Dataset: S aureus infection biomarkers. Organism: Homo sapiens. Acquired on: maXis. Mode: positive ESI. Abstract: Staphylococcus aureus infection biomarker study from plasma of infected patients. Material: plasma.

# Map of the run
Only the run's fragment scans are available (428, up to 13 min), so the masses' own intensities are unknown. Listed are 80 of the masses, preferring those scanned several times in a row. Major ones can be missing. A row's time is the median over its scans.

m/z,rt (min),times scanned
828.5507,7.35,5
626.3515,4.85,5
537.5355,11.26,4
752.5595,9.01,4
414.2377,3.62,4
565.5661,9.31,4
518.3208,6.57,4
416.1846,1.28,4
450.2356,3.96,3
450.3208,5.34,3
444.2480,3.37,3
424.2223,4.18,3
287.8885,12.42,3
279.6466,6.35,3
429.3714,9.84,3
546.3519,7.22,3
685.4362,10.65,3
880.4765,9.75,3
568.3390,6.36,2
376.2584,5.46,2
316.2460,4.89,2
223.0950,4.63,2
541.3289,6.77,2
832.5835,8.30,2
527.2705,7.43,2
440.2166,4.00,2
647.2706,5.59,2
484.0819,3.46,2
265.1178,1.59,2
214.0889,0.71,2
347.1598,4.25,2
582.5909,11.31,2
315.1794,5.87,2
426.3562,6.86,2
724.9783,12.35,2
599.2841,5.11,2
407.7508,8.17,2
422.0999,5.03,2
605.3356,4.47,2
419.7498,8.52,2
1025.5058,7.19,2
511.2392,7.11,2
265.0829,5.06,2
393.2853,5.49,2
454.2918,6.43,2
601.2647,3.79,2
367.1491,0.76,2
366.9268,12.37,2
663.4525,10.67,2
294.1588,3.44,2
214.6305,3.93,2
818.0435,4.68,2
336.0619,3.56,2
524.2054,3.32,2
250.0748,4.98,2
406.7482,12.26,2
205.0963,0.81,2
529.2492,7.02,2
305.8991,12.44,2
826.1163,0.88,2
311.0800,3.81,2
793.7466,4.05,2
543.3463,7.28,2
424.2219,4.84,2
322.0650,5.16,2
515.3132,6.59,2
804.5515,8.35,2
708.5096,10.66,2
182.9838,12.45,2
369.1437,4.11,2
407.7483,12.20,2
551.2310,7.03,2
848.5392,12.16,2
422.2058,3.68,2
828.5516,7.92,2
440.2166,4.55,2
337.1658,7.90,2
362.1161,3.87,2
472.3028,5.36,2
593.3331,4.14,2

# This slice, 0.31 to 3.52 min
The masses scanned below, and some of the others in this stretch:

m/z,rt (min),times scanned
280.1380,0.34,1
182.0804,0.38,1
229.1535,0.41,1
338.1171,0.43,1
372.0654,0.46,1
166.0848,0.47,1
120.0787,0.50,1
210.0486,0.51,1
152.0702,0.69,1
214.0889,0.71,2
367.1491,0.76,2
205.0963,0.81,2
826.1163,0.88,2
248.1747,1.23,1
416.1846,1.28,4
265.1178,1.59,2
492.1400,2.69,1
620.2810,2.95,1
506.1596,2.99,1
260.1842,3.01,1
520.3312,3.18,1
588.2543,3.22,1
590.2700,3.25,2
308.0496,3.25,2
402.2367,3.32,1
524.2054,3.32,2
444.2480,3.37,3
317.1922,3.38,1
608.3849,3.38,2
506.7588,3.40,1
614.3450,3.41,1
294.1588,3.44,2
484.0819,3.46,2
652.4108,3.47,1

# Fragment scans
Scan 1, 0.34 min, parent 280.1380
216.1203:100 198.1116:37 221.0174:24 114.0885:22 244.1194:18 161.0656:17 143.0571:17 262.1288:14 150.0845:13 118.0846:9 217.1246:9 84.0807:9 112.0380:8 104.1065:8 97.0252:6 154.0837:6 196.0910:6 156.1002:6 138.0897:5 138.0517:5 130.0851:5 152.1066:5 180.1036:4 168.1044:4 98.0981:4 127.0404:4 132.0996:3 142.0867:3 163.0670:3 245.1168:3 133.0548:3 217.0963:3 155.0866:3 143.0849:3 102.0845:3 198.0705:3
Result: Ion C11H22NO7+, likely [M+H]+ of C11H21NO7; structure open. Estimated probability 0.96. Likely class: Carboxylic acids and derivatives.
Candidates for C11H21NO7 [M+H]+, with the chance of each: CC(C)C(NCC(=O)C(O)C(O)C(O)CO)C(=O)O: 0.22; N-(1-Deoxy-1-fructosyl)valine, CC(C)C(NCC1(O)OC(CO)C(O)C1O)C(=O)O: 0.20; N-(1-deoxy-fructopyranos-1-yl)-valine betaine, CC(C)C(NCC1(O)OCC(O)C(O)C1O)C(=O)O: 0.19; CC(C)C(NC(C=O)C(O)C(O)C(O)CO)C(=O)O: 0.08; other: 0.31
Assigned peaks: 84.0807 C5H10N+ (C6H12O7 lost); 104.1065 C5H14NO+ (C6H8O6 lost); 112.0380 C5H6NO2+; 118.0846 C5H12NO2+ (C6H10O5 lost); 130.0851 C6H12NO2+ (C5H10O5 lost); 138.0897 C8H12NO+; 152.1066 C9H14NO+; 156.1002 C8H14NO2+ (C3H8O5 lost); 198.1116 C10H16NO3+; 216.1203 C10H18NO4+ (CH2O2 + H2O lost)

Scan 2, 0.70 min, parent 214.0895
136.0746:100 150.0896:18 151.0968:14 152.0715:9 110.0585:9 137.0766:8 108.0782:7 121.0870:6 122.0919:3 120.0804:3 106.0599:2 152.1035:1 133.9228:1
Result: Ion C10H16NO2S+, likely [M+H]+ of C10H15NO2S; structure open. Estimated probability 0.97. Likely class: Pyridines and derivatives.
Candidates for C10H15NO2S [M+H]+, with the chance of each: 4-methoxy-3,5-dimethyl-2-(methylsulfinylmethyl)pyridine, COc1c(C)cnc(CS(C)=O)c1C: 0.36; other: 0.64
Assigned peaks: 110.0585 C6H8NO+ (C4H8OS lost); 136.0746 C8H10NO+ (C2H6OS lost); 150.0896 C9H12NO+ (CH4OS lost)

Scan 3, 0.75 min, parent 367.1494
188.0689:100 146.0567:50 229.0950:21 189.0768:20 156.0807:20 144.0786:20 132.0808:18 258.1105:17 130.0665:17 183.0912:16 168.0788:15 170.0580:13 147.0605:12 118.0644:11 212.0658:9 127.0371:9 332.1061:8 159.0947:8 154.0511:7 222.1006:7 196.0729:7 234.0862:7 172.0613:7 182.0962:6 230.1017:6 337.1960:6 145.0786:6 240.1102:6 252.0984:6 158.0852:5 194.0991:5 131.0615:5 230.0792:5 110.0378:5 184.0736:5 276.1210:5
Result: Level 3: C17H22N2O7 | [M+H]+ | 1-beta-D-Glucopyranosyl-L-tryptophan or isomer | NC(Cc1cn(C2OC(CO)C(O)C(O)C2O)c2ccccc12)C(=O)O.
Assigned peaks: 118.0644 C8H8N+; 132.0808 C9H10N+; 156.0807 C11H10N+; 168.0788 C12H10N+ (C5H13NO7 lost); 170.0580 C11H8NO+ (C6H15NO6 lost); 182.0962 C13H12N+ (C4H11NO7 lost); 183.0912 C12H11N2+ (C5H12O7 lost); 188.0689 C11H10NO2+ (C6H13NO5 lost); 229.0950 C13H13N2O2+ (C4H10O5 lost); 230.0792 C13H12NO3+ (C4H11NO4 lost); 258.1105 C15H16NO3+ (C2H7NO4 lost); 276.1210 C15H18NO4+ (C2H5NO3 lost)

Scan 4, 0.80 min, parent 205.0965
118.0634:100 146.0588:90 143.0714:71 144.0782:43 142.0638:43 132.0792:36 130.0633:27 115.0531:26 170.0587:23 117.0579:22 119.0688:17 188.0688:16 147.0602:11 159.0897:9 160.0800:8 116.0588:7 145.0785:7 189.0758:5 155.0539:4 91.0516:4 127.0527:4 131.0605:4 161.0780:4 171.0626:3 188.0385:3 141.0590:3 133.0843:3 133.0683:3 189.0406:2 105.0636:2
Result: C11H12N2O2, seen as [M+H]+. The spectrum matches Tryptophan, c1[nH]c2ccccc2c1CC(N)C(=O)O (MSI level 2). Compound class: Organoheterocyclic compounds > Indoles and derivatives.
Assigned peaks: 115.0531 C9H7+ (C2H6N2O2 lost); 118.0634 C8H8N+ (piece *c1c[nH]c2ccccc12); 127.0527 C10H7+ (CH6N2O2 lost); 130.0633 C9H8N+ indolylmethyl (quinolinium); 132.0792 C9H10N+ (piece *Cc1c[nH]c2ccccc12); 142.0638 C10H8N+ (CH5NO2 lost); 143.0714 C10H9N+•; 146.0588 C9H8NO+ (C2H5NO lost); 159.0897 C10H11N2+ tryptophan immonium; 170.0587 C11H8NO+ (H2O + NH3 lost); 188.0688 C11H10NO2+ (NH3 lost)

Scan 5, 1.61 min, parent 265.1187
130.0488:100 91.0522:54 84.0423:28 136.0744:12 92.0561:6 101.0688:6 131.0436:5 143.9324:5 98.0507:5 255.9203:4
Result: Putatively Phenylacetylglutamine (C13H16N2O4, [M+H]+): NC(=O)CCC(NC(=O)Cc1ccccc1)C(=O)O. Compound class: Carboxylic acids and derivatives.
Assigned peaks: 130.0488 C5H8NO3+ (piece *C(CCC(N)=O)C(=O)O); 136.0744 C8H10NO+ (piece *NC(=O)Cc1ccccc1)

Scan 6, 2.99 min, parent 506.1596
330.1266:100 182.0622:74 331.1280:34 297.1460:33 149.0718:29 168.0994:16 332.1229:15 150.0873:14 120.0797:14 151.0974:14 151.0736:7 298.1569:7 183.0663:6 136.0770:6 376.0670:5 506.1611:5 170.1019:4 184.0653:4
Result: Ion C23H28N3O8S+, likely [M+H]+ of C23H27N3O8S; structure open. Estimated probability 0.76.
Assigned peaks: 120.0797 C8H10N+; 151.0974 C9H13NO+•; 182.0622 C9H12NOS+; 332.1229 C16H18N3O5+ (C7H10O3S lost); 506.1611 C23H28N3O8S+ (precursor)

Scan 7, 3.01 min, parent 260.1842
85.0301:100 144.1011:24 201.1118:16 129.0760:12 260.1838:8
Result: Composition C13H26NO4+; not identified further. Much of the strong signal is not assigned to this ion.

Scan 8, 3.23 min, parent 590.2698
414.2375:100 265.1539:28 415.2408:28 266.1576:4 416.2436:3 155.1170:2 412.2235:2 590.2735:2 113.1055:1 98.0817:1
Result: Tentatively Cc1cccc(C)c1NC(=O)CN1CCN(CC(O)COc2ccccc2OC2OC(C(=O)O)C(O)C(O)C2O)CC1 or a related isomer (C29H39N3O10, [M+H]+). Estimated probability 0.61.
Assigned peaks: 265.1539 C14H21N2O3+; 590.2735 C29H40N3O10+ (precursor)

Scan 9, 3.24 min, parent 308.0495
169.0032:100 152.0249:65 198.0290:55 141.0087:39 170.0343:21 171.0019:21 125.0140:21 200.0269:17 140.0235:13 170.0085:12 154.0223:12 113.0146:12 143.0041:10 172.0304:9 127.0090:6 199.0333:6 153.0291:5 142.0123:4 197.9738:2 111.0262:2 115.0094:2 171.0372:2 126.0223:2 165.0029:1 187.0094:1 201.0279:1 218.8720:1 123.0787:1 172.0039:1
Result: Clopidogrel carboxylic acid, O=C(O)C(c1ccccc1Cl)N1CCc2sccc2C1; C15H14ClNO2S, [M+H]+. No standard was run. Estimated probability 0.94. Likely class: Carboxylic acids and derivatives.
Candidates for C15H14ClNO2S [M+H]+, with the chance of each: Clopidogrel carboxylic acid, O=C(O)C(c1ccccc1Cl)N1CCc2sccc2C1: 0.94; other: 0.06
Assigned peaks: 113.0146 C6H6Cl+ (piece *c1ccccc1Cl); 125.0140 C7H6Cl+ chlorobenzyl; 141.0087 C7H6ClO+ (C8H9NOS lost); 152.0249 C8H7ClN+ (C7H8O2S lost); 169.0032 C8H6ClO2+ (piece *C(C(=O)O)c1ccccc1Cl); 170.0343 C11H6O2+•; 171.0019 C8H8ClS+ (C7H7NO2 lost); 200.0269 C12H8OS+•

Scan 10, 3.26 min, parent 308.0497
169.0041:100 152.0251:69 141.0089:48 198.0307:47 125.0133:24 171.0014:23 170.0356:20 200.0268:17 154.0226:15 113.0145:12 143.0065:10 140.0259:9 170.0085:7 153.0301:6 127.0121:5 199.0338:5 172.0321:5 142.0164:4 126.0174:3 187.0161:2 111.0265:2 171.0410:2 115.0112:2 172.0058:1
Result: Level 3: C15H14ClNO2S | [M+H]+ | Clopidogrel carboxylic acid or isomer | O=C(O)C(c1ccccc1Cl)N1CCc2sccc2C1.
Assigned peaks: 111.0265 C6H7S+ (C9H8ClNO2 lost); 113.0145 C6H6Cl+ (C9H9NO2S lost); 140.0259 C7H7ClN+ (C8H8O2S lost); 141.0089 C7H6ClO+ (C8H9NOS lost); 152.0251 C8H7ClN+ (C7H8O2S lost); 169.0041 C8H6ClO2+ (C7H9NS lost); 170.0356 C8H9ClNO+ (C7H6OS lost); 198.0307 C9H9ClNO2+ (C6H6S lost)

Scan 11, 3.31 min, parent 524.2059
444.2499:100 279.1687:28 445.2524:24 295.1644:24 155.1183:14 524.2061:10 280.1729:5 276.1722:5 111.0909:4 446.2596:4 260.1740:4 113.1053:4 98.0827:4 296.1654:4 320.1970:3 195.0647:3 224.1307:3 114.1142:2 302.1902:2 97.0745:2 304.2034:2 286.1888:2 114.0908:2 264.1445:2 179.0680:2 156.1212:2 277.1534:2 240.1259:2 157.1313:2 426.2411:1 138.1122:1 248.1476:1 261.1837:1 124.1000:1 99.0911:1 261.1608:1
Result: Composition C24H34N3O8S+; not identified further.

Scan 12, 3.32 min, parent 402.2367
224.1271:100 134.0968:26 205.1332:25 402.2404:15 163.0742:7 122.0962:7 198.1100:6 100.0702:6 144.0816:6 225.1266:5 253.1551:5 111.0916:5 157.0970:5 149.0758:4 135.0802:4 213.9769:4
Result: Ion C22H32N3O4+, likely [M+H]+ of C22H31N3O4; structure open. Estimated probability 0.97.
Candidates for C22H31N3O4 [M+H]+, with the chance of each: COc1ccccc1OCC(O)CNCCNCC(=O)Nc1c(C)cccc1C (in silico): 0.17; other: 0.83
Assigned peaks: 111.0916 C6H11N2+; 122.0962 C8H12N+; 157.0970 C7H13N2O2+; 163.0742 C10H11O2+; 198.1100 C10H16NO3+; 205.1332 C12H17N2O+ (C10H15NO3 lost); 224.1271 C12H18NO3+ (C10H14N2O lost); 225.1266 C16H17O+ (C6H15N3O3 lost); 402.2404 C22H32N3O4+ (precursor)

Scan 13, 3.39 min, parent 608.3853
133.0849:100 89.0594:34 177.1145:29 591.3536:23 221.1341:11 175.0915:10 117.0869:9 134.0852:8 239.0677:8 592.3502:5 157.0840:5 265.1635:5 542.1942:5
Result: Composition C26H58NO14+; not identified further. Estimated probability 1.00.
Assigned peaks: 89.0594 C4H9O2+; 133.0849 C6H13O3+; 157.0840 C8H13O3+; 177.1145 C11H15NO+•; 239.0677 C15H11O3+; 265.1635 C12H25O6+; 591.3536 C26H55O14+ (NH3 lost); 592.3502 C25H54NO14+ (CH4 lost)

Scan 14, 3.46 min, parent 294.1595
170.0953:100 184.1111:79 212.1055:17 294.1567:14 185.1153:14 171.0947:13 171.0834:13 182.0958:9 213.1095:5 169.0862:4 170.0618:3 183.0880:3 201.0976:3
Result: [M+H]+, C18H19N3O, C(C1CCc2c(c3ccccc3n2C)C1=O)n1ccnc1C, ondansetron [level 2]. Belongs to Indoles and derivatives.
Assigned peaks: 170.0953 C12H12N+ (C6H8N2O lost); 182.0958 C13H12N+ (C5H8N2O lost); 184.1111 C13H14N+ (C5H6N2O lost); 212.1055 C14H14NO+ (piece *CC1CCc2c(c3ccccc3n2C)C1=O); 294.1567 C18H20N3O+ (precursor)

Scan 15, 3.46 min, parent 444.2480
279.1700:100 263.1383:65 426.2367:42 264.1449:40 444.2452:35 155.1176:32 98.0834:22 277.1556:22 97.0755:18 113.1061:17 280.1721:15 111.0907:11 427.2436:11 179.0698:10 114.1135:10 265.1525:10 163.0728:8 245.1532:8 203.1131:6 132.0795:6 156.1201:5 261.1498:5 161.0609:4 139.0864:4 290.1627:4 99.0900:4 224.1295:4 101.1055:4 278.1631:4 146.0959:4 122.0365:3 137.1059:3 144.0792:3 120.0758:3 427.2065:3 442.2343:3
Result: Ion C24H34N3O5+, likely [M+H]+ of C24H33N3O5; structure open. Estimated probability 0.90.
Candidates for C24H33N3O5 [M+H]+, with the chance of each: COc1ccccc1OCC(O)CN1CCN(CC(=O)Nc2c(C)cccc2CO)CC1: 0.48; COc1ccccc1OCC(O)CN1CCN(CC(=O)Nc2c(C)ccc(O)c2C)CC1: 0.03; other: 0.49
Assigned peaks: 97.0755 C5H9N2+; 111.0907 C6H11N2+; 113.1061 C6H13N2+; 132.0795 C9H10N+; 155.1176 C8H15N2O+; 179.0698 C10H11O3+; 245.1532 C16H21O2+ (C8H13N3O3 lost); 263.1383 C14H19N2O3+ (C10H15NO2 lost); 264.1449 C14H20N2O3+•; 265.1525 C14H21N2O3+ (C10H13NO2 lost); 279.1700 C15H23N2O3+ (C9H11NO2 lost); 426.2367 C24H32N3O4+ (H2O lost); 427.2436 C24H33N3O4+•; 444.2452 C24H34N3O5+ (precursor)

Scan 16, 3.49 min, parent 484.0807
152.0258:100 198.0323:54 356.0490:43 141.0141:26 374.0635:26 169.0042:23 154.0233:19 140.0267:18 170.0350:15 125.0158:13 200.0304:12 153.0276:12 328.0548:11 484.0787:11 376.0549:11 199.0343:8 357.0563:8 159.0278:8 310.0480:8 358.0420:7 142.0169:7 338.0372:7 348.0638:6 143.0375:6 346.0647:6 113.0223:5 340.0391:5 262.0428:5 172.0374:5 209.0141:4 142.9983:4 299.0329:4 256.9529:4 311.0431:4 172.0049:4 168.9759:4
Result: Likely O=C(O)C1OC(OC(=O)C(c2ccccc2Cl)N2CCc3sccc3C2)C(O)C(O)C1O or a close isomer (C21H22ClNO8S, [M+H]+). Estimated probability 0.73. Likely class: Organooxygen compounds.
Assigned peaks: 113.0223 C5H5O3+; 152.0258 C8H7ClN+; 159.0278 C6H7O5+; 169.0042 C8H6ClO2+; 170.0350 C8H9ClNO+; 200.0304 C5H11ClNO5+; 262.0428 C14H13ClNS+; 310.0480 C11H17ClNO5S+ (C10H6O3 lost); 338.0372 C19H13ClNOS+; 340.0391 C15H15ClNO4S+ (C6H8O4 lost); 348.0638 C14H19ClNO5S+ (C7H4O3 lost); 376.0549 C18H15ClNO6+ (C3H8O2S lost); 484.0787 C21H23ClNO8S+ (precursor)

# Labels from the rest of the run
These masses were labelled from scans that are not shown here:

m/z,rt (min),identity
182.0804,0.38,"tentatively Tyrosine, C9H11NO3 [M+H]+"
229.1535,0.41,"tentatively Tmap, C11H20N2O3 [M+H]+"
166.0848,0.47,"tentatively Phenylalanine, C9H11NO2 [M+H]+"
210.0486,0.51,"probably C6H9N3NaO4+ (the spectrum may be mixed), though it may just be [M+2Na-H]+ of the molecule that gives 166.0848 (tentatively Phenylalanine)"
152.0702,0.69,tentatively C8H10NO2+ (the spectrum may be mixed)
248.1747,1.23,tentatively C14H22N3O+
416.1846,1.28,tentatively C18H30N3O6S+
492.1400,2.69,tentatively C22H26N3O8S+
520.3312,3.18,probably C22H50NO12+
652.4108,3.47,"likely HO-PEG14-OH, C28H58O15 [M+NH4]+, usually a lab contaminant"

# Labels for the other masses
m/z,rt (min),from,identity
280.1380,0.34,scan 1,probably C11H21NO7 [M+H]+
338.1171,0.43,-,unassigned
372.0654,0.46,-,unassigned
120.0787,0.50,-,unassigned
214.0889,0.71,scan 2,probably C10H15NO2S [M+H]+
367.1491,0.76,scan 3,"tentatively 1-beta-D-Glucopyranosyl-L-tryptophan or an isomer, C17H22N2O7 [M+H]+"
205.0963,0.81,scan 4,"putatively Tryptophan, C11H12N2O2 [M+H]+"
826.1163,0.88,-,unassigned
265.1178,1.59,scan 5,"putatively Phenylacetylglutamine, C13H16N2O4 [M+H]+"
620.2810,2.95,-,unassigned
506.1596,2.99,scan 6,probably C23H27N3O8S [M+H]+
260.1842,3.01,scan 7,probably C13H26NO4+ (the spectrum may be mixed)
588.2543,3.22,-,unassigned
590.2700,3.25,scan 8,"tentatively Cc1cccc(C)c1NC(=O)CN1CCN(CC(O)COc2ccccc2OC2OC(C(=O)O)C(O)C(O)C2O)CC1 or an isomer, C29H39N3O10 [M+H]+"
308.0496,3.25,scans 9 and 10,"Clopidogrel carboxylic acid, C15H14ClNO2S [M+H]+"
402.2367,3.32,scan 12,probably C22H31N3O4 [M+H]+
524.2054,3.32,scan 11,probably C24H34N3O8S+
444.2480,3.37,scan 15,probably C24H33N3O5 [M+H]+
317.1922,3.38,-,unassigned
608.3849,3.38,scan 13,C26H58NO14+
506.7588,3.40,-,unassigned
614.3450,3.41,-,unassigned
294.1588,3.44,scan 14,"putatively ondansetron, C18H19N3O [M+H]+"
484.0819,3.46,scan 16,"likely O=C(O)C1OC(OC(=O)C(c2ccccc2Cl)N2CCc3sccc3C2)C(O)C(O)C1O or an isomer, C21H22ClNO8S [M+H]+"